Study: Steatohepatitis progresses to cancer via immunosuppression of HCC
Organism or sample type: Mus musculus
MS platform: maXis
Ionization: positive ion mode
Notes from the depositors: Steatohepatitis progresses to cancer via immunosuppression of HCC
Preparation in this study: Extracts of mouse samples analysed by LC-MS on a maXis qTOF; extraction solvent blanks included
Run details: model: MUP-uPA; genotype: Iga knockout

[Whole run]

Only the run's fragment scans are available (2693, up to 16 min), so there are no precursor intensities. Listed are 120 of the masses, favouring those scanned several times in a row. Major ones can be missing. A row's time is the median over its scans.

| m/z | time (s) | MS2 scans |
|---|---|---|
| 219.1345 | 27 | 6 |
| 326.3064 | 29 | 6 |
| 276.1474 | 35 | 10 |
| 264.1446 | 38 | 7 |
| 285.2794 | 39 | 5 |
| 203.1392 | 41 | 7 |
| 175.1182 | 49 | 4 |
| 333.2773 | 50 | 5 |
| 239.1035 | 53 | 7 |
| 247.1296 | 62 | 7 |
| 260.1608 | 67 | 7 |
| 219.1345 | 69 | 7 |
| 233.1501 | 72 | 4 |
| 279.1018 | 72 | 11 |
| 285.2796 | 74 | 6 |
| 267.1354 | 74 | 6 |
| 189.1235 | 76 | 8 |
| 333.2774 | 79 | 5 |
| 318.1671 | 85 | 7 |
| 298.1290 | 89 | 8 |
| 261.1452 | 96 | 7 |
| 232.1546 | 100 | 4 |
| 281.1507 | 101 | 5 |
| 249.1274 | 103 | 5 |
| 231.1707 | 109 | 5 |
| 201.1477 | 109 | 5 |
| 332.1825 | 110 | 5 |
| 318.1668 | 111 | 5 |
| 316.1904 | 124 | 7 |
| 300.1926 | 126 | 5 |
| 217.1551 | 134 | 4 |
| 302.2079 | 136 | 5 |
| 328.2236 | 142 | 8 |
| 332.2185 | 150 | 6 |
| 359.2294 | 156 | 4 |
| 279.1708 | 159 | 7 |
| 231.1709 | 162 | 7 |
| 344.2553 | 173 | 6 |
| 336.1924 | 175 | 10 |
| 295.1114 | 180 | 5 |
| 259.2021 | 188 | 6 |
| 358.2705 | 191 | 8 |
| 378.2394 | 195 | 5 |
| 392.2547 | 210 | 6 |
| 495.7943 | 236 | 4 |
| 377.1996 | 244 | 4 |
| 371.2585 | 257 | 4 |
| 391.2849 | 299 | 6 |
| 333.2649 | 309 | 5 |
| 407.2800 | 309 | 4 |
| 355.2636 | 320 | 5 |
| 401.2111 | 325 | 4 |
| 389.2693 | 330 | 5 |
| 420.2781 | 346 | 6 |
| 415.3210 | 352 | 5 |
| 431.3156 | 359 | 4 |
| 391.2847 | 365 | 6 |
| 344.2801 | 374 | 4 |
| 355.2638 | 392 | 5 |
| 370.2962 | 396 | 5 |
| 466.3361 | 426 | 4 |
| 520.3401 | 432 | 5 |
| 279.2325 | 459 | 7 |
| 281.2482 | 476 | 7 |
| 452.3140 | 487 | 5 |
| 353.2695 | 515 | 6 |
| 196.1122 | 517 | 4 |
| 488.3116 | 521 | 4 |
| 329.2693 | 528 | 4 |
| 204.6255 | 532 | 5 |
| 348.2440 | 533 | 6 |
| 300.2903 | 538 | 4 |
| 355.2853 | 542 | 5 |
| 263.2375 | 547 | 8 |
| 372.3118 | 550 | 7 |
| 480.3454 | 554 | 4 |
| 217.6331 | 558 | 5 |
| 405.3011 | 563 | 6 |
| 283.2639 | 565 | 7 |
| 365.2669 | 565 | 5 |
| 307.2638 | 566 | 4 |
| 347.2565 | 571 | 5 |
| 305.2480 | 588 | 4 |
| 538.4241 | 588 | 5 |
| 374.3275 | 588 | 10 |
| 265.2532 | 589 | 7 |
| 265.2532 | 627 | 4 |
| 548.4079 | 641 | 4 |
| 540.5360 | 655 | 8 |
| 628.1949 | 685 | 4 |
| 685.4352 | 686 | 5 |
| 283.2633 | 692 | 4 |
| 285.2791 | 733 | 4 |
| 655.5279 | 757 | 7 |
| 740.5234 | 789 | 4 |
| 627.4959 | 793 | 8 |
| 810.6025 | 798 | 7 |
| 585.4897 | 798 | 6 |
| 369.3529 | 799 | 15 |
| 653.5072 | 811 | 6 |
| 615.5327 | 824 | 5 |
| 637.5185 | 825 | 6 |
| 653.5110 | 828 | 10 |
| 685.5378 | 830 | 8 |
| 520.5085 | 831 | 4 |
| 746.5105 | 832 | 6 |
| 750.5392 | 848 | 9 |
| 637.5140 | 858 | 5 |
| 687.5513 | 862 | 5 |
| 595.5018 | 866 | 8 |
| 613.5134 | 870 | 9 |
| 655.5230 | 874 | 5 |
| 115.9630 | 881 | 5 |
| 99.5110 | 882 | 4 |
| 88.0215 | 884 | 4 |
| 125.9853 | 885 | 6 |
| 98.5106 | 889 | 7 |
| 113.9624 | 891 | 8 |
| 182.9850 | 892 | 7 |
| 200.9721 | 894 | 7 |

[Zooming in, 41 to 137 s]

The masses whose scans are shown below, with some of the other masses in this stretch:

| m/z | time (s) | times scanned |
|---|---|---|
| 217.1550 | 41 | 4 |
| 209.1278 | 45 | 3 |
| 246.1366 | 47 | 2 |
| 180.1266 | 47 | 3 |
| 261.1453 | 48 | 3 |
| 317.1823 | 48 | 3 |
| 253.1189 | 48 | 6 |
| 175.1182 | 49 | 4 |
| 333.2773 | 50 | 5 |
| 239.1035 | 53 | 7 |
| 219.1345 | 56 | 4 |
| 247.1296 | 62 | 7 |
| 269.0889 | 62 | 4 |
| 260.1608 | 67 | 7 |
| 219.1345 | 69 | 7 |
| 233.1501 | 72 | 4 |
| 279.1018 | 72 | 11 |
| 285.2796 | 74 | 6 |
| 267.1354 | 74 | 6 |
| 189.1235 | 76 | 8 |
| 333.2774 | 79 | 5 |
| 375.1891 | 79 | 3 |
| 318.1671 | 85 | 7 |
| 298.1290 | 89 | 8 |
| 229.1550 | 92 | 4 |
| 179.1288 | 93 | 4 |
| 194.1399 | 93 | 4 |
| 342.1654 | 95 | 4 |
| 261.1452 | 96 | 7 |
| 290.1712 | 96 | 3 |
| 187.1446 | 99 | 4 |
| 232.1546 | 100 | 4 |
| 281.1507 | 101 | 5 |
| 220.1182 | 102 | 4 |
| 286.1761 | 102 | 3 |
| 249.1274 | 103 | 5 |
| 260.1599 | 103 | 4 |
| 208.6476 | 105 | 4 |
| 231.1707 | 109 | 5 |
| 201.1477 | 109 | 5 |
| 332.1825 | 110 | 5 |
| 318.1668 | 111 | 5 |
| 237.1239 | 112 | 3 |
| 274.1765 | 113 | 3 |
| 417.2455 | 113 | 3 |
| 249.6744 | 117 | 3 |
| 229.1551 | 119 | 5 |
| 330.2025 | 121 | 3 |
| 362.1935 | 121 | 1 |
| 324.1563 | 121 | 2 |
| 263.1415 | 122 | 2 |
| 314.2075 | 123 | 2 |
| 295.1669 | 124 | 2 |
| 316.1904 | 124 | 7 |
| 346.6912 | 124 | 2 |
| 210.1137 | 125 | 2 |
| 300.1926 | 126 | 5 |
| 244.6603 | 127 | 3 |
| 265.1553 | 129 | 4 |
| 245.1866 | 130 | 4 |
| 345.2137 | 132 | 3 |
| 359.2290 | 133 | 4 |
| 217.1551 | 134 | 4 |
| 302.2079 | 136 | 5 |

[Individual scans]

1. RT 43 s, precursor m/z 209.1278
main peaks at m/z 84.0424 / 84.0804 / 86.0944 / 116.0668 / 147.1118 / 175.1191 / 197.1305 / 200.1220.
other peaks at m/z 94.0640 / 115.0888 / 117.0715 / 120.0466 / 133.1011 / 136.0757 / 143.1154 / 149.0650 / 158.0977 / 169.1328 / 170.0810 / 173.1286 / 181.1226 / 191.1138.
By mass alone: 136.0757 C8H10NO+, 133.1011 C10H13+, 84.0804 C5H10N+. Commonly read as 84.0804 (lysine or pipecolate immonium), though other structures fit. Formula: undetermined. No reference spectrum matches.

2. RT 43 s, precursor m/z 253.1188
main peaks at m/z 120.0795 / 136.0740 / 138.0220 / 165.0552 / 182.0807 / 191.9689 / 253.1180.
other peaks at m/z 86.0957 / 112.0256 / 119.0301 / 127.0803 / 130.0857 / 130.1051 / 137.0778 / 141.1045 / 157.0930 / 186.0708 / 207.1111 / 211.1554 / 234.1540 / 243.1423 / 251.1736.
Tentative composition C12H17N2O4+.

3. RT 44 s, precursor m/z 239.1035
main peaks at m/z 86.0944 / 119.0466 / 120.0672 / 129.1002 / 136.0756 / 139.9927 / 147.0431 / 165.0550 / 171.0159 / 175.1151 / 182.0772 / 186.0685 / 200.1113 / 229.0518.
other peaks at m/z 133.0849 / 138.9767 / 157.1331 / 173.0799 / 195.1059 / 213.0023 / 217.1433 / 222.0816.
By mass alone: 136.0756 C8H10NO+. Commonly read as 136.0756 (tyrosine immonium), though other structures fit. Formula: undetermined. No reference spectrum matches.

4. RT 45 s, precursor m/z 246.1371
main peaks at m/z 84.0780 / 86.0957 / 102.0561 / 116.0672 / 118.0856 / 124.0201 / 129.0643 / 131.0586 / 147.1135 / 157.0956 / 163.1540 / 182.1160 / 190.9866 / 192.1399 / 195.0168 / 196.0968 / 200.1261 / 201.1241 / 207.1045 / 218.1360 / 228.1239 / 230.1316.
By mass alone: 86.0957 C5H12N+. Commonly read as 86.0957 (leucine or isoleucine immonium), though other structures fit. Formula: undetermined. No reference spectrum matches.

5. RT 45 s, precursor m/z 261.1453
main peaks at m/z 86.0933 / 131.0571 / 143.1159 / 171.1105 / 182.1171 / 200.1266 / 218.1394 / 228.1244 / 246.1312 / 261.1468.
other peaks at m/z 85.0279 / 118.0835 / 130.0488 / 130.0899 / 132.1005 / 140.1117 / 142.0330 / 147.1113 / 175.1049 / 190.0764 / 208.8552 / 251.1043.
Composition C11H21N2O5+; not identified further. A better scan would help confirm this.

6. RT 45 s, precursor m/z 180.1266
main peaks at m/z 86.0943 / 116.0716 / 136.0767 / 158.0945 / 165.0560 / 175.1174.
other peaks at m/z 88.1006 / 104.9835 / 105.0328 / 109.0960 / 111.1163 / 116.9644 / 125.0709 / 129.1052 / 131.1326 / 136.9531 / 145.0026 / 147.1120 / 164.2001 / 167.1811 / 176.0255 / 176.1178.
By mass alone: 125.0709 C6H9N2O+, 111.1163 C8H15+. Formula: undetermined. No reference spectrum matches.

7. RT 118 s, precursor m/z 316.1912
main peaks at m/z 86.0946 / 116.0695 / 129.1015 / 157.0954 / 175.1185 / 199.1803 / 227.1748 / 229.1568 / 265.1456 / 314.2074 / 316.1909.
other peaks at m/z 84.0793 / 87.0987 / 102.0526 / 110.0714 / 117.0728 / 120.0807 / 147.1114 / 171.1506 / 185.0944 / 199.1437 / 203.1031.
Tentative composition C19H26NO3+. This spectrum alone may not be enough to confirm it. Much of the strong signal is not assigned to this ion.

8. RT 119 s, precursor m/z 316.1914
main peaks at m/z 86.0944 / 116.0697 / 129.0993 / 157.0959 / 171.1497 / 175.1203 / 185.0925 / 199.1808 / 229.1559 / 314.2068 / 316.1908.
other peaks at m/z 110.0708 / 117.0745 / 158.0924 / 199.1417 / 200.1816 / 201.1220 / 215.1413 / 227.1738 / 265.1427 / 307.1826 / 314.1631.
By mass alone: 171.1497 C9H19N2O+, 116.0697 C5H10NO2+, 110.0708 C5H8N3+. Formula: undetermined. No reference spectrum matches.

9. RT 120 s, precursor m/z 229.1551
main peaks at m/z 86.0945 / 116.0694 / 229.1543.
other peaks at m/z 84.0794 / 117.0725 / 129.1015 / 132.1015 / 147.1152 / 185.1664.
Ion C11H21N2O3+, likely [M+H]+ of C11H20N2O3; structure open. Likely class: Carboxylic acids and derivatives. A better scan would help confirm this.
Peak assignments: 116.0694 C5H10NO2+; 132.1015 C6H14NO2+ (loss of C5H7NO); 229.1543 C11H21N2O3+ (precursor)

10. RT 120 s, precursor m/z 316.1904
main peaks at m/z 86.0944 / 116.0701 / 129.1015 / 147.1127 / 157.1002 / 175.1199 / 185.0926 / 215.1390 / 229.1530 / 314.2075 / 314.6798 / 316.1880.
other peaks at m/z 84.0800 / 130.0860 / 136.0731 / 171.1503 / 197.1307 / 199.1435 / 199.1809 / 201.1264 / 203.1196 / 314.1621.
By mass alone: 157.1002 C12H13+, 130.0860 C6H12NO2+, 116.0701 C5H10NO2+, 84.0800 C5H10N+. Formula: undetermined. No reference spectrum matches.

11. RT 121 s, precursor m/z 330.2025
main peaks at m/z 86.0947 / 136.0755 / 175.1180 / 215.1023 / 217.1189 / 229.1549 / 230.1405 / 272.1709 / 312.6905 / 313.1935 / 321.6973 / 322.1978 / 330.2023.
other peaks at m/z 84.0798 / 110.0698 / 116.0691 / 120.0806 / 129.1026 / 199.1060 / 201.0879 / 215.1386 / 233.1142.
Tentative composition C15H28N3O5+. A better scan would help confirm this.

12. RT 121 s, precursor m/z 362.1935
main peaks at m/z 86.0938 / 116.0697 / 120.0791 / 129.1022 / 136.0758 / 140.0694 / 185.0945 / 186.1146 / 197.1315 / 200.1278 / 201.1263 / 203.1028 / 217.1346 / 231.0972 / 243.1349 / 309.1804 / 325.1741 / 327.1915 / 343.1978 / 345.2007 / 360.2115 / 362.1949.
By mass alone: 136.0758 C8H10NO+, 129.1022 C6H13N2O+, 116.0697 C5H10NO2+. Commonly read as 136.0758 (tyrosine immonium), though other structures fit. Formula: undetermined. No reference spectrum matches.

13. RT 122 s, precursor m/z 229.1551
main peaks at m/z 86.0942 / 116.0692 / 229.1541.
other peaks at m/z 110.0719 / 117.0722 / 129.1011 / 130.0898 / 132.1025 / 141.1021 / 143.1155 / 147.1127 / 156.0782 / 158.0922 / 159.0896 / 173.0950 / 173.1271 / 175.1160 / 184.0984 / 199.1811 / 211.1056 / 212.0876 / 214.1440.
Composition C11H21N2O3+; not identified further. A better scan would help confirm this.

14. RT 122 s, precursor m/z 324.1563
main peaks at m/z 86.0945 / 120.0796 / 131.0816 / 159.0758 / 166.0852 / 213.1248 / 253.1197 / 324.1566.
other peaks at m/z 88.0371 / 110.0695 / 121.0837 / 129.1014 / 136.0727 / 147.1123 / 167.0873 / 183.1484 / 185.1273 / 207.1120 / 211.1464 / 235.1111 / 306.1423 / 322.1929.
[M+H]+ of C15H21N3O5; probably Ala-Ser-Phe, CC(N)C(=O)NC(CO)C(=O)NC(Cc1ccccc1)C(=O)O or a near isomer.
Peak assignments: 120.0796 C8H10N+; 129.1014 C6H13N2O+; 131.0816 C5H11N2O2+; 147.1123 C6H15N2O2+; 159.0758 C6H11N2O3+; 166.0852 C9H12NO2+; 183.1484 C10H19N2O+; 185.1273 C9H17N2O2+; 207.1120 C11H15N2O2+; 213.1248 C13H15N3+•; 253.1197 C15H15N3O+•; 324.1566 C15H22N3O5+ (precursor)

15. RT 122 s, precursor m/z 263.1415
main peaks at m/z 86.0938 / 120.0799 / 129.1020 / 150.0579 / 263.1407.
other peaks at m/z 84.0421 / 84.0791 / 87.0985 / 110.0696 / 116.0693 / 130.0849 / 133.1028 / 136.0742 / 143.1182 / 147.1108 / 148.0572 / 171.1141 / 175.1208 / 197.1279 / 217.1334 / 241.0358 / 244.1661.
Tentative composition C11H21N2O5+. The selected precursor is its M+2 isotope peak.

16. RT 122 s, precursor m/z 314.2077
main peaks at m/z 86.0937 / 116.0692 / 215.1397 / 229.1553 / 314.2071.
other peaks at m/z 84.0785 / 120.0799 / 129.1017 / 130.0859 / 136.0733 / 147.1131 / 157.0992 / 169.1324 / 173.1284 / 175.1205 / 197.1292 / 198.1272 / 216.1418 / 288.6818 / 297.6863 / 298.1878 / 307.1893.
Tentative composition C15H28N3O4+. A better scan would help confirm this.

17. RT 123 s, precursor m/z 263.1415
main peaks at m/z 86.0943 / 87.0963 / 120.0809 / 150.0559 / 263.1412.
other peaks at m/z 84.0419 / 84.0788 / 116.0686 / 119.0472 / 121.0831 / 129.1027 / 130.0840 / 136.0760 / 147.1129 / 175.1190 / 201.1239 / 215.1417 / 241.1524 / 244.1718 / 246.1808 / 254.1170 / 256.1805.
Tentative composition C11H23N2O3S+. A better scan would help confirm this.

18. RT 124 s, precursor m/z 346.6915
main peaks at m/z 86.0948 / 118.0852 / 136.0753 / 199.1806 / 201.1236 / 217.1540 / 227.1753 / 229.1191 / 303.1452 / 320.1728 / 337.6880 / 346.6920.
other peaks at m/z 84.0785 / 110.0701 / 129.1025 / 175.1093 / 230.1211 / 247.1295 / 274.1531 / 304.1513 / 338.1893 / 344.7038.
By mass alone: 129.1025 C6H13N2O+, 118.0852 C5H12NO2+. Formula: undetermined. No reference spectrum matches.

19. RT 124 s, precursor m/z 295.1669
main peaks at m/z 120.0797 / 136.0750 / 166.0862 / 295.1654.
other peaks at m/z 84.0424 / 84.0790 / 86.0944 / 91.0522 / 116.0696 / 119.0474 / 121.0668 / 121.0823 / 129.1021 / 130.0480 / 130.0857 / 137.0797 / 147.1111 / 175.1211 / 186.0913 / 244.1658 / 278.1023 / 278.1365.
Ion C15H23N2O4+, likely [M+H]+ of C15H22N2O4; structure open. A better scan would help confirm this.
Peak assignments: 120.0797 C8H10N+; 129.1021 C6H13N2O+; 130.0857 C6H12NO2+; 136.0750 C8H10NO+; 166.0862 C9H12NO2+; 295.1654 C15H23N2O4+ (precursor)

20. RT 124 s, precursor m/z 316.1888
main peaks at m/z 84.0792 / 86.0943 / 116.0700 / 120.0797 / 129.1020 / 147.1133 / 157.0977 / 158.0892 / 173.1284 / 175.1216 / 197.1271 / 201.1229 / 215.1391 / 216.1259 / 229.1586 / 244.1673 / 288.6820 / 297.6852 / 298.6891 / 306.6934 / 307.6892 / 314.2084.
Tentative composition C14H26N3O5+. A better scan would help confirm this.

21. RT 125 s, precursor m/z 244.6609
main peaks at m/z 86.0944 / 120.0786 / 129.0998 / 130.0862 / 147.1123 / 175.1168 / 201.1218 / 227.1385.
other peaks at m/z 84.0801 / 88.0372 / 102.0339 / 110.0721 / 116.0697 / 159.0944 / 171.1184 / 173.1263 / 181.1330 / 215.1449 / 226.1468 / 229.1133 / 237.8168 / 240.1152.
Formula: undetermined. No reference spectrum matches.

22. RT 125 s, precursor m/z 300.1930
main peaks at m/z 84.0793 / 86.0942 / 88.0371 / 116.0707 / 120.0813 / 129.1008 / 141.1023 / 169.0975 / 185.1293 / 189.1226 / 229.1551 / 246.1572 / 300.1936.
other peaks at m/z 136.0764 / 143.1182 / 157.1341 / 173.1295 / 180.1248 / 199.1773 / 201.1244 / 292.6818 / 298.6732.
By mass alone: 143.1182 C7H15N2O+, 141.1023 C7H13N2O+, 120.0813 C8H10N+, 116.0707 C5H10NO2+. Commonly read as 120.0813 (phenylalanine immonium), though other structures fit. Formula: undetermined. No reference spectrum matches.

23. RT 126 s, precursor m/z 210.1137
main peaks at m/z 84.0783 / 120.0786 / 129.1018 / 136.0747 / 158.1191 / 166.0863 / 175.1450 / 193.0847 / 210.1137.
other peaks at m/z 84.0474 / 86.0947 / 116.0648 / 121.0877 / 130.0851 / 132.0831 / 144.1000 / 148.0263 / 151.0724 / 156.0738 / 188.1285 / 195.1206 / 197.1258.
Tentative composition C11H16NO3+.
Peak assignments: 130.0851 C6H12NO2+ (loss of C5H4O); 136.0747 C8H10NO+ (loss of C3H6O2); 166.0863 C9H12NO2+ (loss of C2H4O); 193.0847 C11H13O3+ (loss of NH3); 210.1137 C11H16NO3+ (precursor)
Structure candidates for C11H15NO3 [M+H]+, most likely first: Tyrosine ethyl ester, CCOC(=O)C(N)Cc1ccc(O)cc1 (26%); not listed (74%)

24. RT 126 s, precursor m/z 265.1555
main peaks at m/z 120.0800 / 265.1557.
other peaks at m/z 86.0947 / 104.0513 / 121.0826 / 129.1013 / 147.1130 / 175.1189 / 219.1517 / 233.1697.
Ion C14H21N2O3+, likely [M+H]+ of C14H20N2O3; structure open. Likely class: Carboxylic acids and derivatives. A better scan would help confirm this.
Peak assignments: 120.0800 C8H10N+; 265.1557 C14H21N2O3+ (precursor)
Structure candidates for C14H20N2O3 [M+H]+, most likely first: 2-(5-aminopentanoylamino)-3-phenylpropanoic acid, NCCCCC(=O)NC(Cc1ccccc1)C(=O)O (31%); 2-(4-aminopentanoylamino)-3-phenylpropanoic acid, CC(N)CCC(=O)NC(Cc1ccccc1)C(=O)O (6%); Valylphenylalanine, CC(C)C(N)C(=O)NC(Cc1ccccc1)C(=O)O (3%); not listed (60%)

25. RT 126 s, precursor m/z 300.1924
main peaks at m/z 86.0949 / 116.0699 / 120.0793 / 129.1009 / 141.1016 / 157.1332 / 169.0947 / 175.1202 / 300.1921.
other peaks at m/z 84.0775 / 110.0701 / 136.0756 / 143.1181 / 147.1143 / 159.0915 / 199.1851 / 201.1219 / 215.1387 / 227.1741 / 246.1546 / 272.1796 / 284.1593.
Composition C14H26N3O4+; not identified further. A better scan would help confirm this.

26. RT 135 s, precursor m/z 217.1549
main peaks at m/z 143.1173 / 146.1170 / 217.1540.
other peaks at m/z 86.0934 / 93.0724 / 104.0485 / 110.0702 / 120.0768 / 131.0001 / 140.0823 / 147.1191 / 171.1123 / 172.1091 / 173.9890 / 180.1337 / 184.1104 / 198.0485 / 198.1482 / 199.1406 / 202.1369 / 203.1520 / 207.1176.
Ion C10H21N2O3+, likely [M+H]+ of C10H20N2O3; structure open. Likely class: Carboxylic acids and derivatives.
Peak assignments: 143.1173 C7H15N2O+ (loss of C3H6O2); 146.1170 C7H16NO2+ (loss of C3H5NO); 171.1123 C8H15N2O2+ (loss of C2H6O); 217.1540 C10H21N2O3+ (precursor)

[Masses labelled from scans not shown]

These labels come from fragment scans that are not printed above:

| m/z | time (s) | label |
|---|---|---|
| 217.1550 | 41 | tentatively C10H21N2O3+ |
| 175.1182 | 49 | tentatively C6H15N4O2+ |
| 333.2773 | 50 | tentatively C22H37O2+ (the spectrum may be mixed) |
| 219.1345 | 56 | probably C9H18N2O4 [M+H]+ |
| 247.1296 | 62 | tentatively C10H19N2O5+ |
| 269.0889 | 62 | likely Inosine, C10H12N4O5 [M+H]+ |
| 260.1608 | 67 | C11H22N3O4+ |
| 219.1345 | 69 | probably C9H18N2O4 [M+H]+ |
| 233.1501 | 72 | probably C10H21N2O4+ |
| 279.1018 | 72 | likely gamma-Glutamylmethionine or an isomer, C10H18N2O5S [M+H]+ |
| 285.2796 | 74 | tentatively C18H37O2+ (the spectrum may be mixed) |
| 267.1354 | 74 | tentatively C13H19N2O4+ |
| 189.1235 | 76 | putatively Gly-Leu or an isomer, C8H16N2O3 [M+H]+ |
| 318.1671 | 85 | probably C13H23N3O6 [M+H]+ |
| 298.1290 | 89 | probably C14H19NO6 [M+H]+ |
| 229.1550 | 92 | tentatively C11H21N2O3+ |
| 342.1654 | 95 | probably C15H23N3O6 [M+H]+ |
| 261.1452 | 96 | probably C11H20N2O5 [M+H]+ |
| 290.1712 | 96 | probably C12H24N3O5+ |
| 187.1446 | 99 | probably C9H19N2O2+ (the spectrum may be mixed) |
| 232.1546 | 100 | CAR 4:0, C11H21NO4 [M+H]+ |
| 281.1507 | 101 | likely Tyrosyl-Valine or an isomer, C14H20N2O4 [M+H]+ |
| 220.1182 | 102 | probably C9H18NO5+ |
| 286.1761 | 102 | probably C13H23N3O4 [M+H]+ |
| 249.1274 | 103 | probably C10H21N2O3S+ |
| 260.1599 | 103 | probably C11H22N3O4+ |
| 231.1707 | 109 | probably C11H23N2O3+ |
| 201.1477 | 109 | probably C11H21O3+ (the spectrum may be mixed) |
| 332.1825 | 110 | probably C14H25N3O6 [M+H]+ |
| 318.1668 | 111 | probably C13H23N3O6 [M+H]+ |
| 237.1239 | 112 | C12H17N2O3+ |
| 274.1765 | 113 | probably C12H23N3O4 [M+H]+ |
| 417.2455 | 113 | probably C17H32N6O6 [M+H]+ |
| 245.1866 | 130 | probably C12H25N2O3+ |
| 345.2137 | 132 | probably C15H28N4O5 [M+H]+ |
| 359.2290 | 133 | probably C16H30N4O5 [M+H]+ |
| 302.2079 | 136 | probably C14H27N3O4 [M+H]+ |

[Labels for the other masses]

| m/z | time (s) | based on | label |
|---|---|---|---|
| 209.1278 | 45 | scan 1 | unknown |
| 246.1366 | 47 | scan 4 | unknown |
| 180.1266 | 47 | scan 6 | unknown |
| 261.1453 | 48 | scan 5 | probably C11H21N2O5+ |
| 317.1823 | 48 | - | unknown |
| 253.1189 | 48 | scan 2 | tentatively C12H17N2O4+ |
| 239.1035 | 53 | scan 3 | unknown |
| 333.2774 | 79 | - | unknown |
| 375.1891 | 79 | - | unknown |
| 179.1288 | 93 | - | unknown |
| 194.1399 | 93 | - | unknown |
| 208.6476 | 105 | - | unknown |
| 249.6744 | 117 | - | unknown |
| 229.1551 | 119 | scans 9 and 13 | probably C11H20N2O3 [M+H]+ |
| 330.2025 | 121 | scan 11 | tentatively C15H28N3O5+ |
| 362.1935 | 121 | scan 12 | unknown |
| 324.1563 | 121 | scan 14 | likely Ala-Ser-Phe or an isomer, C15H21N3O5 [M+H]+ |
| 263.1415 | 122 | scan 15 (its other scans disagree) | perhaps an isotope peak of C11H21N2O5+ |
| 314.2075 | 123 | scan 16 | tentatively C15H28N3O4+ |
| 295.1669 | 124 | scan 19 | probably C15H22N2O4 [M+H]+ |
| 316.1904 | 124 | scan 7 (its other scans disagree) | tentatively C19H26NO3+ (the spectrum may be mixed) |
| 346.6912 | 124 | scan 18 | unknown |
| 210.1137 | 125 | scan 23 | tentatively C11H16NO3+ |
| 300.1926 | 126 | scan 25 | probably C14H26N3O4+ |
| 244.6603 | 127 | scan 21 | unknown |
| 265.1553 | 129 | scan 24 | probably C14H20N2O3 [M+H]+ |
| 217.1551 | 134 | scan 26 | probably C10H20N2O3 [M+H]+ |